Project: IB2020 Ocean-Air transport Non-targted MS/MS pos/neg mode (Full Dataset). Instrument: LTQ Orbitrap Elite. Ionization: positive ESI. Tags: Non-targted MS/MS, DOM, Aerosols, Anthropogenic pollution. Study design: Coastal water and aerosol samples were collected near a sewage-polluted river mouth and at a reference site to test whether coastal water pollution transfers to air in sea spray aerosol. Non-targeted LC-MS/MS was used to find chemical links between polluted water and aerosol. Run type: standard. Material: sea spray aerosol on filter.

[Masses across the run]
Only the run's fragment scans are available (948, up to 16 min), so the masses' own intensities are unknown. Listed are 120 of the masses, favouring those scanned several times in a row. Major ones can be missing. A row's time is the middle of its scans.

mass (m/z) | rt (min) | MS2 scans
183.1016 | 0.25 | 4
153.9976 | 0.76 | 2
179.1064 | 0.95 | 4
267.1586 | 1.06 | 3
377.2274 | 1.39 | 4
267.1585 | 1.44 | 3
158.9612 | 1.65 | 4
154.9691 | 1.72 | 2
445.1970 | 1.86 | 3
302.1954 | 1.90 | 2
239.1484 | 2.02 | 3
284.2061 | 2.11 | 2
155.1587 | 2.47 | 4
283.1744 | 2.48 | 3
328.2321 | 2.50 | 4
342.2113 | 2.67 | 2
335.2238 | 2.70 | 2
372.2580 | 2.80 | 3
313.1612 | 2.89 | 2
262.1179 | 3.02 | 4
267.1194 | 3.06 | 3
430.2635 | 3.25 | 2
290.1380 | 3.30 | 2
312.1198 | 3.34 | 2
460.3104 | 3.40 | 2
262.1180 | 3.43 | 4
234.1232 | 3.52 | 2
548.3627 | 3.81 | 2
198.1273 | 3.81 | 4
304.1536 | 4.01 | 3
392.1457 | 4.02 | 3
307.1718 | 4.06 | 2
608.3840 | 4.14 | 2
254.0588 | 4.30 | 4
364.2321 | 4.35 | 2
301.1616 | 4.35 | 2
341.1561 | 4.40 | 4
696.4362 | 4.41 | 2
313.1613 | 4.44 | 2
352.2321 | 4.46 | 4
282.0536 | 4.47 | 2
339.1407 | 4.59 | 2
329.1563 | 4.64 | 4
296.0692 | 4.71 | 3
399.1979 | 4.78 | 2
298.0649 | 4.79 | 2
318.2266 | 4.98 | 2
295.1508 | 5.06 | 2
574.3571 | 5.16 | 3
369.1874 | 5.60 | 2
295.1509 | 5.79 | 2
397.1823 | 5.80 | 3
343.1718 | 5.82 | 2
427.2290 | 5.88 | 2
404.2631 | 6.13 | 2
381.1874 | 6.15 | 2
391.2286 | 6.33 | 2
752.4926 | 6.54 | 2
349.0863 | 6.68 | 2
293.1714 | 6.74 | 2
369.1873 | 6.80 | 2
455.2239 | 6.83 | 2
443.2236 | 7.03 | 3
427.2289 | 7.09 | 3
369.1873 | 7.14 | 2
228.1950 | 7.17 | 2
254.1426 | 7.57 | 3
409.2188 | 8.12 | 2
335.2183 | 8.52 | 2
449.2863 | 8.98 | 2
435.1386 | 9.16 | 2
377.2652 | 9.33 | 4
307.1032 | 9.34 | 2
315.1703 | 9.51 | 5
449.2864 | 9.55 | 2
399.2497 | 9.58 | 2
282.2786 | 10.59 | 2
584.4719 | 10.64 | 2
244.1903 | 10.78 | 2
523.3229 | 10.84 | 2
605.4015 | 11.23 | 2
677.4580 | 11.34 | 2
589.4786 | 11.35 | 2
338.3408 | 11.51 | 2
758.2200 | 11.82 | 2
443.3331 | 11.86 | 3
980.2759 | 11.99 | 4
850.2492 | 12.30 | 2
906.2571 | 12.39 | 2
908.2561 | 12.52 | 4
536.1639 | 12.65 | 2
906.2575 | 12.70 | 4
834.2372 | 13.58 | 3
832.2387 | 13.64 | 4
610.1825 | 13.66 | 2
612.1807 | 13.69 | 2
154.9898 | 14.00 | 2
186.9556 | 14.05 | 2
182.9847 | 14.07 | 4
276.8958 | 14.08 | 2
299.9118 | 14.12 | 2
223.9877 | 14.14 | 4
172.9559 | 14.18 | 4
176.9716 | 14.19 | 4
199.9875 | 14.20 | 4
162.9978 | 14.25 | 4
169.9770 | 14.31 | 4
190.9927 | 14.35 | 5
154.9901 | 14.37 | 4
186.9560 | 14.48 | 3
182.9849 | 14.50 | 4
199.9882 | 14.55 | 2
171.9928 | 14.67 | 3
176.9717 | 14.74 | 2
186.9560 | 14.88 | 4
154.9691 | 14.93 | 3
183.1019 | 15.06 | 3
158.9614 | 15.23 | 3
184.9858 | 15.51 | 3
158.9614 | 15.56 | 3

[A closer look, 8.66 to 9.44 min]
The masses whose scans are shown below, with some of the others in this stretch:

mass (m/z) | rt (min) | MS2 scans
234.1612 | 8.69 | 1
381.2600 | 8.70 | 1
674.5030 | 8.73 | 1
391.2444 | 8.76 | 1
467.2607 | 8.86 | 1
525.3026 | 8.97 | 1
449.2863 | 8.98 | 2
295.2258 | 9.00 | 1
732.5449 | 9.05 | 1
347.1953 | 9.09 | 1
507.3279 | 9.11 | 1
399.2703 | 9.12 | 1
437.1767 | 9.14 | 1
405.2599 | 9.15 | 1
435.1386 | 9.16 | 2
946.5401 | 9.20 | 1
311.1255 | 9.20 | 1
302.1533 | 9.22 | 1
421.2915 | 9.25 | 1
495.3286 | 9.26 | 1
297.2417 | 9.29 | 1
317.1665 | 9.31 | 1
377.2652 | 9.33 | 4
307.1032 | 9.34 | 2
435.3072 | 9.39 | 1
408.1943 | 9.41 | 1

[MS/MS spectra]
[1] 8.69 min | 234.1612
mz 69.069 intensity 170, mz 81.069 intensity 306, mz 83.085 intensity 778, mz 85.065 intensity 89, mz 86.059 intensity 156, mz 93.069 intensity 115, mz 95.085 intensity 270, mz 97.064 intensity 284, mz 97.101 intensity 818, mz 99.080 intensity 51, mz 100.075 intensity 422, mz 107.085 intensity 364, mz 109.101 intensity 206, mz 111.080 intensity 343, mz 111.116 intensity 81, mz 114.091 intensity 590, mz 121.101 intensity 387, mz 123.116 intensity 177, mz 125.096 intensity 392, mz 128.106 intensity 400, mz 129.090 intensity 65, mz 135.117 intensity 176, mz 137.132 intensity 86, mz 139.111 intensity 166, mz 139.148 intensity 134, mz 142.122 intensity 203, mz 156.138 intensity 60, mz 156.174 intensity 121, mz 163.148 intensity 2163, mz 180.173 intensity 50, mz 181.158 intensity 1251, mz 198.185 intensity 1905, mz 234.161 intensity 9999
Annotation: Tentative composition C12H25ClNO+.
Peak assignments:
  69.069: C5H9+
  81.069: C6H9+
  83.085: C6H11+
  85.065: C5H9O+
  86.059: C4H8NO+
  93.069: C7H9+
  95.085: C7H11+
  97.064: C6H9O+
  97.101: C7H13+
  100.075: C5H10NO+
  107.085: C8H11+
  109.101: C8H13+
  111.080: C7H11O+
  114.091: C6H12NO+
  121.101: C9H13+
  123.116: C9H15+
  125.096: C8H13O+
  128.106: C7H14NO+
  139.148: C10H19+
  142.122: C8H16NO+
  156.174: C10H22N+
  198.185: C12H24NO+
  234.161: C12H25ClNO+ (precursor)

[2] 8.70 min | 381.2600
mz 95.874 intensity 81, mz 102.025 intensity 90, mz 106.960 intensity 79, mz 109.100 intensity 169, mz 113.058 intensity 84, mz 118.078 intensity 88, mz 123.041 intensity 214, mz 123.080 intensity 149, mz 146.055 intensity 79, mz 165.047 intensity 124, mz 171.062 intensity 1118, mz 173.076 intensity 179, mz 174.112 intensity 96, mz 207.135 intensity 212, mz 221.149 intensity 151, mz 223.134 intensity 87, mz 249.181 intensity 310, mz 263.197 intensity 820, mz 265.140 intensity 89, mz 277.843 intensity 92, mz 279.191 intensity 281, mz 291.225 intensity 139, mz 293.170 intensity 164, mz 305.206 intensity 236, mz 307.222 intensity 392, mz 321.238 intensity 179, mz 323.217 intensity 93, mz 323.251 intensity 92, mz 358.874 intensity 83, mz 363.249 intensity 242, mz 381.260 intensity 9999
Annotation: Tentative composition C20H38NaO5+.
Peak assignments:
  113.058: C6H9O2+
  123.041: C5H8NaO2+
  123.080: C8H11O+
  171.062: C6H12NaO4+
  207.135: C11H20NaO2+
  249.181: C14H26NaO2+
  263.197: C15H28NaO2+
  265.140: C13H22NaO4+
  307.222: C17H32NaO3+
  321.238: C18H34NaO3+
  323.217: C17H32NaO4+
  363.249: C20H36NaO4+
  381.260: C20H38NaO5+ (precursor)

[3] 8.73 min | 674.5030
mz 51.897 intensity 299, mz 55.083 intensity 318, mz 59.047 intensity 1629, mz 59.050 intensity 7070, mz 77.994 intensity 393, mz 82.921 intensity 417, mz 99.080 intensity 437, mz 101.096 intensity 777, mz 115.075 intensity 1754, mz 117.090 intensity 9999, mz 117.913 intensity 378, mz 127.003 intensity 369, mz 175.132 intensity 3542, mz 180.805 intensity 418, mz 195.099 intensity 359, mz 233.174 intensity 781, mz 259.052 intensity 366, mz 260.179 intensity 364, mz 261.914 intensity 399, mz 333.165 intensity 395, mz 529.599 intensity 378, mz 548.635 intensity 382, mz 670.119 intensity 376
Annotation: Likely PPG (11), CC(O)COC(C)COC(C)COC(C)COC(C)COC(C)COC(C)COC(C)COC(C)COC(C)COC(C)CO (C33H68O12, [M+NH4]+). Class: Organooxygen compounds.
Ranked candidates for C33H68O12 [M+NH4]+:
  0.87 PPG (11), CC(O)COC(C)COC(C)COC(C)COC(C)COC(C)COC(C)COC(C)COC(C)COC(C)COC(C)CO
  0.13 none of these
Peak assignments:
  59.050: C3H7O+
  99.080: C6H11O+
  101.096: C6H13O+
  115.075: C6H11O2+
  117.090: C6H13O2+
  175.132: C9H19O3+
  233.174: C12H25O4+

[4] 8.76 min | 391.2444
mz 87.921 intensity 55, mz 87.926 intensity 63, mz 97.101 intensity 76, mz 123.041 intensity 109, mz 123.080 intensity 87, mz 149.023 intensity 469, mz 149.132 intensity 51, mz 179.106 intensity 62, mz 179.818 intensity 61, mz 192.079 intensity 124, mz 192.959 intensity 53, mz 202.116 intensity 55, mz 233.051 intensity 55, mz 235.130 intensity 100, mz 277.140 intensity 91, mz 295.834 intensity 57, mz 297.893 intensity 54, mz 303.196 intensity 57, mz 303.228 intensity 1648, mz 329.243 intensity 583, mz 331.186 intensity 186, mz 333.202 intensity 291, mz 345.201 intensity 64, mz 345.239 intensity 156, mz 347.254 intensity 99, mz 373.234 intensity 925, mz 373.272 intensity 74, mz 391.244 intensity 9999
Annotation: C21H36NaO5+; most likely C21H36O5 as [M+Na]+. No structure assigned.
Peak assignments:
  97.101: C7H13+
  123.041: C5H8NaO2+
  123.080: C8H11O+
  149.023: C8H5O3+
  235.130: C12H20NaO3+
  277.140: C14H22NaO4+
  303.228: C18H32NaO2+
  329.243: C20H34NaO2+
  333.202: C18H30NaO4+
  345.239: C20H34NaO3+
  347.254: C20H36NaO3+
  373.234: C21H34NaO4+
  391.244: C21H36NaO5+ (precursor)

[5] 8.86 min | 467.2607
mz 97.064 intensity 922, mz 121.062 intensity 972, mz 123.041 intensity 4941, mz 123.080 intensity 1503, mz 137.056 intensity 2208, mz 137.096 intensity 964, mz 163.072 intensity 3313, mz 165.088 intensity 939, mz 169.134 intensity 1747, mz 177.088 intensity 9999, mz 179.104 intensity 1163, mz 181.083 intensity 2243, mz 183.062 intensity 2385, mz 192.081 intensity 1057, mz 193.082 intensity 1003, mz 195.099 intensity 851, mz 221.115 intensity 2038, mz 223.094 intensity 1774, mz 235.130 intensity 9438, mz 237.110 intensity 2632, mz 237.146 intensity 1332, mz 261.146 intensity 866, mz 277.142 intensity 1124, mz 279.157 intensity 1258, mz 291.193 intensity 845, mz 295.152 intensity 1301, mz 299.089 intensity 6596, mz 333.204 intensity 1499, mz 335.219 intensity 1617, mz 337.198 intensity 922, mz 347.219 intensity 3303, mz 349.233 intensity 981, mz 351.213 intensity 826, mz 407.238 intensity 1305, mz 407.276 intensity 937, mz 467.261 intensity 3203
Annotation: Tentative composition C23H40NaO8+.
Peak assignments:
  97.064: C6H9O+
  121.062: C6H10NaO+
  123.041: C5H8NaO2+
  123.080: C8H11O+
  137.056: C6H10NaO2+
  137.096: C9H13O+
  163.072: C8H12NaO2+
  165.088: C8H14NaO2+
  177.088: C9H14NaO2+
  179.104: C9H16NaO2+
  181.083: C8H14NaO3+
  183.062: C7H12NaO4+
  193.082: C9H14NaO3+
  195.099: C9H16NaO3+
  221.115: C11H18NaO3+
  223.094: C10H16NaO4+
  235.130: C12H20NaO3+
  237.146: C12H22NaO3+
  261.146: C14H22NaO3+
  291.193: C16H28NaO3+
  337.198: C17H30NaO5+
  349.233: C19H34NaO4+
  351.213: C18H32NaO5+
  407.238: C21H36NaO6+
  467.261: C23H40NaO8+ (precursor)

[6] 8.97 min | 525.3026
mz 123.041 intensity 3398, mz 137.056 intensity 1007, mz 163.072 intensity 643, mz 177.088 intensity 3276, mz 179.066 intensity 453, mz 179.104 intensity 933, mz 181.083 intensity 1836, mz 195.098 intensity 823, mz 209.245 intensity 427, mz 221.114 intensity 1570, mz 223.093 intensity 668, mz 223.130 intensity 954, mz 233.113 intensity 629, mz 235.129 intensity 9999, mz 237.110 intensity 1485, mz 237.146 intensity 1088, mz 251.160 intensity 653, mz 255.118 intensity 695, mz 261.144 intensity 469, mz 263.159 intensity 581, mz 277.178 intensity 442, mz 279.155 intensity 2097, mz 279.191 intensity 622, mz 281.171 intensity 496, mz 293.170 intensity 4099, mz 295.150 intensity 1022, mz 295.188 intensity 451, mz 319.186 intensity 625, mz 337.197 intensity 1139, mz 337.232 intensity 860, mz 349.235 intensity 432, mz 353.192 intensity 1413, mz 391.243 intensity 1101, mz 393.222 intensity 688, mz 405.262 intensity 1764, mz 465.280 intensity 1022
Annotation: Tentative composition C26H46NaO9+.
Peak assignments:
  123.041: C5H8NaO2+
  137.056: C6H10NaO2+
  163.072: C8H12NaO2+
  177.088: C9H14NaO2+
  179.066: C8H12NaO3+
  179.104: C9H16NaO2+
  181.083: C8H14NaO3+
  195.098: C9H16NaO3+
  221.114: C11H18NaO3+
  223.093: C10H16NaO4+
  223.130: C11H20NaO3+
  233.113: C12H18NaO3+
  235.129: C12H20NaO3+
  237.110: C11H18NaO4+
  237.146: C12H22NaO3+
  251.160: C13H24NaO3+
  279.155: C14H24NaO4+
  281.171: C14H26NaO4+
  293.170: C15H26NaO4+
  295.150: C14H24NaO5+
  295.188: C15H28NaO4+
  319.186: C17H28NaO4+
  337.197: C17H30NaO5+
  349.235: C19H34NaO4+
  353.192: C17H30NaO6+
  391.243: C21H36NaO5+
  393.222: C20H34NaO6+
  405.262: C24H37O5+
  465.280: C24H42NaO7+

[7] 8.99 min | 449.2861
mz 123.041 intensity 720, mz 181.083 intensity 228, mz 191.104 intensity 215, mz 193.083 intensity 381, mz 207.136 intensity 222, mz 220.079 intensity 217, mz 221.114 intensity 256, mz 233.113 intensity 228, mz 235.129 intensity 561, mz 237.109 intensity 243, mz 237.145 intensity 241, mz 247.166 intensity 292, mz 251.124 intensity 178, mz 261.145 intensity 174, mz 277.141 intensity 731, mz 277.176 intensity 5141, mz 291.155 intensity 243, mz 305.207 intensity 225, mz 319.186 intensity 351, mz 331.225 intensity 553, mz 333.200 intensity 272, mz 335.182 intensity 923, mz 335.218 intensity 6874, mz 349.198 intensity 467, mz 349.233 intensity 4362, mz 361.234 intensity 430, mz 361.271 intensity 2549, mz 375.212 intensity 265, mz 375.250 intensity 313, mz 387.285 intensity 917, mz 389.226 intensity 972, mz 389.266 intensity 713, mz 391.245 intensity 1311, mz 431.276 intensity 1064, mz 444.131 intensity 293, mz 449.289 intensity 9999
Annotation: Losses from the precursor: H2O to 431.276. Tentative formulas, best first: C24H42NaO6+ 0.15.

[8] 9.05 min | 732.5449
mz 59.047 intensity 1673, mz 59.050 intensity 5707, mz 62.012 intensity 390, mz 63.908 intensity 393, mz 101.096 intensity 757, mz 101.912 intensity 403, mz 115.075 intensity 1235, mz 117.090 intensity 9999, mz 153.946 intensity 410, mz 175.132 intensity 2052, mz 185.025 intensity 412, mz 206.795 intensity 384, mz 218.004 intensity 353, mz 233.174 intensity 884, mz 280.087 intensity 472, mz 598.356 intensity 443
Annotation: Likely PPG (12), CC(O)COC(C)COC(C)COC(C)COC(C)COC(C)COC(C)COC(C)COC(C)COC(C)COC(C)COC(C)CO (C36H74O13, [M+NH4]+). Class: Organooxygen compounds.
Ranked candidates for C36H74O13 [M+NH4]+:
  0.87 PPG (12), CC(O)COC(C)COC(C)COC(C)COC(C)COC(C)COC(C)COC(C)COC(C)COC(C)COC(C)COC(C)CO
  0.13 none of these
Peak assignments:
  59.050: C3H7O+
  101.096: C6H13O+
  115.075: C6H11O2+
  117.090: C6H13O2+
  175.132: C9H19O3+
  233.174: C12H25O4+

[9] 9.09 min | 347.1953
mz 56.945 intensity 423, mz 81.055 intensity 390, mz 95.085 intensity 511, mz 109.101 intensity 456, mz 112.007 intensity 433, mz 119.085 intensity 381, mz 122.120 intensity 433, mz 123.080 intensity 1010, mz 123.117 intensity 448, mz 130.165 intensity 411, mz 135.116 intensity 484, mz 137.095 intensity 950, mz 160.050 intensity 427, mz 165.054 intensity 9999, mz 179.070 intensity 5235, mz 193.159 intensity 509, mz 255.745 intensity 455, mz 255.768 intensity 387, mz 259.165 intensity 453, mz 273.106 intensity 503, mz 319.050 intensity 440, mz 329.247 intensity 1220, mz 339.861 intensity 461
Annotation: The ion is C15H33NaO5P+. Another ion of the same compound would help confirm this.

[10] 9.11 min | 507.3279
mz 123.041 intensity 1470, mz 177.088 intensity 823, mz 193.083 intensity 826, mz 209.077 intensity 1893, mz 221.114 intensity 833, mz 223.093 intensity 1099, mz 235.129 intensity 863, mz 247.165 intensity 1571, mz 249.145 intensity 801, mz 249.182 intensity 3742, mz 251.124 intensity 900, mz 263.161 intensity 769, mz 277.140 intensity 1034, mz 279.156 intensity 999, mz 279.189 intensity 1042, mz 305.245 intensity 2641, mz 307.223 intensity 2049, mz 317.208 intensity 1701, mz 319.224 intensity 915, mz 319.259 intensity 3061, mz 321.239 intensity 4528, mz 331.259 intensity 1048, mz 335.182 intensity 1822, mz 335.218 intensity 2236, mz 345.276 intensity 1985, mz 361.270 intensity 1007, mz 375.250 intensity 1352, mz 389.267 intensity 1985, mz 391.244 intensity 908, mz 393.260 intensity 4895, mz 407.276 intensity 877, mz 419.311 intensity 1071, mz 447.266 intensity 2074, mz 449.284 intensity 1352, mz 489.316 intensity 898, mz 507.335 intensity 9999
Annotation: Losses from the precursor: C6H10O4 to 361.270, C6H10O5 to 345.276. Tentative formulas, best first: C27H48NaO7+ 0.41.

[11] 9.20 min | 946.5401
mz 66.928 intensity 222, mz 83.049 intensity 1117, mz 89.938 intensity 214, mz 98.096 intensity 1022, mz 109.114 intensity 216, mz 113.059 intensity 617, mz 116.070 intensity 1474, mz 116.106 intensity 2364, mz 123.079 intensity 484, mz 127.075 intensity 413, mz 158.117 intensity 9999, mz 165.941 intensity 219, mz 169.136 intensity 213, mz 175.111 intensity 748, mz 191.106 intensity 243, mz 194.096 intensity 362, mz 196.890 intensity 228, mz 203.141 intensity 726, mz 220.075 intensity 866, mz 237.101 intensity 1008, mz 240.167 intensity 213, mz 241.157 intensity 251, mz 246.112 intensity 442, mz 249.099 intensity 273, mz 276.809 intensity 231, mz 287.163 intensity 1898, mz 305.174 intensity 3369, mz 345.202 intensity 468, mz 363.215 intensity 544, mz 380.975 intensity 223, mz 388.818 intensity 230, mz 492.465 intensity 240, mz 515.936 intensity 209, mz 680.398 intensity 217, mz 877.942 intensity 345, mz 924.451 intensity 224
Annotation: By mass alone: 158.117 C8H16NO2+, 116.106 C6H14NO+, 116.070 C5H10NO2+, 98.096 C6H12N+, 83.049 C5H7O+.

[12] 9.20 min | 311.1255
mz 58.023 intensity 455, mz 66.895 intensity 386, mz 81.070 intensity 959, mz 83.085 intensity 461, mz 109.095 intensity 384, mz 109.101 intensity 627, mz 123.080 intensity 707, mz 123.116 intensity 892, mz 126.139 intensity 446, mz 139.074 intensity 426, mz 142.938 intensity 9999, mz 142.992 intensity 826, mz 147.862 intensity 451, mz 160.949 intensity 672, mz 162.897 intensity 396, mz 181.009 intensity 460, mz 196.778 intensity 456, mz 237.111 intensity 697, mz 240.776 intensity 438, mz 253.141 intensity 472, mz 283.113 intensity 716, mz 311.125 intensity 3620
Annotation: By mass alone: 123.116 C9H15+, 123.080 C8H11O+, 109.101 C8H13+, 81.070 C6H9+.

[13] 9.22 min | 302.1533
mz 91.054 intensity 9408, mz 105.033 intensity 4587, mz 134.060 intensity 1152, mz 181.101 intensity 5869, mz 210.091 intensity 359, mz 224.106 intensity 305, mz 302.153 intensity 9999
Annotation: Likely N,N-dibenzylbenzamide, O=C(c1ccccc1)N(Cc1ccccc1)Cc1ccccc1 (C21H19NO, [M+H]+). Class: Benzene and substituted derivatives.
Ranked candidates for C21H19NO [M+H]+:
  0.73 N,N-dibenzylbenzamide, O=C(c1ccccc1)N(Cc1ccccc1)Cc1ccccc1
  0.27 none of these
Peak assignments:
  91.054: C7H7+ benzyl/tropylium
  105.033: C7H5O+ benzoyl
  134.060: C8H8NO+
  181.101: C14H13+
  302.153: C21H20NO+ (precursor)

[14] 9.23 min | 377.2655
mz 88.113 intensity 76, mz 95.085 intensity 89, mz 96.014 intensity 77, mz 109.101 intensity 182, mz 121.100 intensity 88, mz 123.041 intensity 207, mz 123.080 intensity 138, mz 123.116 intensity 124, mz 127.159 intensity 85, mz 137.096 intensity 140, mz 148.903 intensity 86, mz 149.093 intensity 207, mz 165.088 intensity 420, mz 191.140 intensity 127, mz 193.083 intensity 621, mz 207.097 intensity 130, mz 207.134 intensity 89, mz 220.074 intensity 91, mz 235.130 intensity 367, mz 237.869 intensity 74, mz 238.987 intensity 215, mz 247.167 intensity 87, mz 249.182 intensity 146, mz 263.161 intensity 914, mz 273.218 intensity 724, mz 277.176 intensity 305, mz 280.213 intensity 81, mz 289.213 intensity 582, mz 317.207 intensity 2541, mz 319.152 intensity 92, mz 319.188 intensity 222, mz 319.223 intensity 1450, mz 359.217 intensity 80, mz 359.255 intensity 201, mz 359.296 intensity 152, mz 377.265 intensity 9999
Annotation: C21H38NaO4+; most likely C21H38O4 as [M+Na]+. No structure assigned.
Peak assignments:
  109.101: C8H13+
  123.041: C5H8NaO2+
  123.080: C8H11O+
  123.116: C9H15+
  137.096: C9H13O+
  149.093: C8H14NaO+
  165.088: C8H14NaO2+
  191.140: C11H20NaO+
  193.083: C9H14NaO3+
  235.130: C12H20NaO3+
  249.182: C14H26NaO2+
  263.161: C14H24NaO3+
  273.218: C17H30NaO+
  277.176: C15H26NaO3+
  289.213: C17H30NaO2+
  317.207: C18H30NaO3+
  319.223: C18H32NaO3+
  359.255: C21H36NaO3+
  377.265: C21H38NaO4+ (precursor)

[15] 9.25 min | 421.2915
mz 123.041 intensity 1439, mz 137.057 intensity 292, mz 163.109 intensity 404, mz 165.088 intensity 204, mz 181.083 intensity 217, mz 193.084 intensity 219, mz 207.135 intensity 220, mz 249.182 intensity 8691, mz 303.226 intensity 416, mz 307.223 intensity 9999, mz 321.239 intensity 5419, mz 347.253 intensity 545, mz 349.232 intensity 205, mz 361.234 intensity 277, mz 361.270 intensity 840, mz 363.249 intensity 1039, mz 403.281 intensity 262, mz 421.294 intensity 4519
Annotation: C23H42NaO5+; most likely C23H42O5 as [M+Na]+. No structure assigned.
Peak assignments:
  123.041: C5H8NaO2+
  163.109: C9H16NaO+
  249.182: C14H26NaO2+
  307.223: C17H32NaO3+
  321.239: C18H34NaO3+
  361.270: C21H38NaO3+
  363.249: C20H36NaO4+
  421.294: C23H42NaO5+ (precursor)

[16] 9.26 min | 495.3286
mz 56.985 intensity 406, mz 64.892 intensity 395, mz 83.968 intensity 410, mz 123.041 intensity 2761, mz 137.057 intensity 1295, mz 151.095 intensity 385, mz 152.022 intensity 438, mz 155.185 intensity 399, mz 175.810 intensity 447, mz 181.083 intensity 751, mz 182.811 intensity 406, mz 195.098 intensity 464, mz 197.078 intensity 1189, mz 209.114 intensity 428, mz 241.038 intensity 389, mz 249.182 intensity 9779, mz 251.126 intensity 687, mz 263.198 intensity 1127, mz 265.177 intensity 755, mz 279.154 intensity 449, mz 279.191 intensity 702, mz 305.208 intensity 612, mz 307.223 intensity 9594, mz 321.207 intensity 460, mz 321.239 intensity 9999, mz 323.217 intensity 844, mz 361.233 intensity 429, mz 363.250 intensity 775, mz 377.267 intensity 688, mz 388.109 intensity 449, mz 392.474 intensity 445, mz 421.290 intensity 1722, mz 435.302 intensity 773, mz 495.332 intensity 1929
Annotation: Tentative composition C26H48NaO7+. Another ion of the same compound would help confirm this.
Peak assignments:
  123.041: C5H8NaO2+
  137.057: C6H10NaO2+
  181.083: C8H14NaO3+
  195.098: C9H16NaO3+
  197.078: C8H14NaO4+
  209.114: C10H18NaO3+
  249.182: C14H26NaO2+
  251.126: C14H19O4+
  265.177: C14H26NaO3+
  279.191: C15H28NaO3+
  305.208: C17H30NaO3+
  307.223: C17H32NaO3+
  321.239: C18H34NaO3+
  361.233: C20H34NaO4+
  363.250: C20H36NaO4+
  377.267: C23H37O4+
  421.290: C23H42NaO5+
  495.332: C26H48NaO7+ (precursor)

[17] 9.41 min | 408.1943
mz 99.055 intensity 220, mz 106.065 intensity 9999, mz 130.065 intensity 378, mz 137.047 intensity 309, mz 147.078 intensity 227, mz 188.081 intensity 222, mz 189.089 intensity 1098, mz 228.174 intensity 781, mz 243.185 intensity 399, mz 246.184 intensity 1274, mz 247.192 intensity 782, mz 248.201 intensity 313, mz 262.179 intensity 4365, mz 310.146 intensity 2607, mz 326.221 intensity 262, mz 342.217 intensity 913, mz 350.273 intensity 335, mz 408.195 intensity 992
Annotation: Tentative formulas, best first: C20H30N3O4S+ 0.83. Top candidate: [M+H]+ of C20H29N3O4S. If C20H30N3O4S+: assigned product ions: 342.217 C20H28N3O2+, 310.146 C16H24NO3S+, 262.179 C16H24NO2+, 246.184 C16H24NO+, 228.174 C16H22N+, 106.065 C7H8N+.

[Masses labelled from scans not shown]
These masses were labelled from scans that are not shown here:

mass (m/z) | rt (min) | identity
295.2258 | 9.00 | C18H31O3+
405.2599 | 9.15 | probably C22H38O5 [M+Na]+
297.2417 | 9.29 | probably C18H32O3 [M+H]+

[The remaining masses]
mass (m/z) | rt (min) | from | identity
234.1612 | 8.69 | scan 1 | tentatively C12H25ClNO+
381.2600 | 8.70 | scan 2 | tentatively C20H38NaO5+
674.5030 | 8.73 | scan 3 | likely PPG (11), C33H68O12 [M+NH4]+, usually a lab contaminant
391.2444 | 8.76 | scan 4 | probably C21H36O5 [M+Na]+
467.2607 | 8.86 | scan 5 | tentatively C23H40NaO8+
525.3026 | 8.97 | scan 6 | tentatively C26H46NaO9+
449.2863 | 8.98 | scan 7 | unassigned
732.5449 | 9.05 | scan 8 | likely PPG (12), C36H74O13 [M+NH4]+, usually a lab contaminant
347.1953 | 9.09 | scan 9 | probably C15H33NaO5P+
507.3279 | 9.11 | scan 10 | unassigned
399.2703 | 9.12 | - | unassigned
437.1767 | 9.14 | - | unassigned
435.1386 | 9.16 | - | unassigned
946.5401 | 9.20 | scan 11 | unassigned
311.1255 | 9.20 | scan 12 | unassigned
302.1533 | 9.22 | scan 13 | likely N,N-dibenzylbenzamide, C21H19NO [M+H]+, usually a lab contaminant
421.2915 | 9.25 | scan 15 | probably C23H42O5 [M+Na]+
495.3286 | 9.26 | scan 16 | tentatively C26H48NaO7+
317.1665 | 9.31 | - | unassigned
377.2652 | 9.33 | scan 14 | probably C21H38O4 [M+Na]+
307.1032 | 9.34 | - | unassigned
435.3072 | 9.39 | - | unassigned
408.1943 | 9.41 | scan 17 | unassigned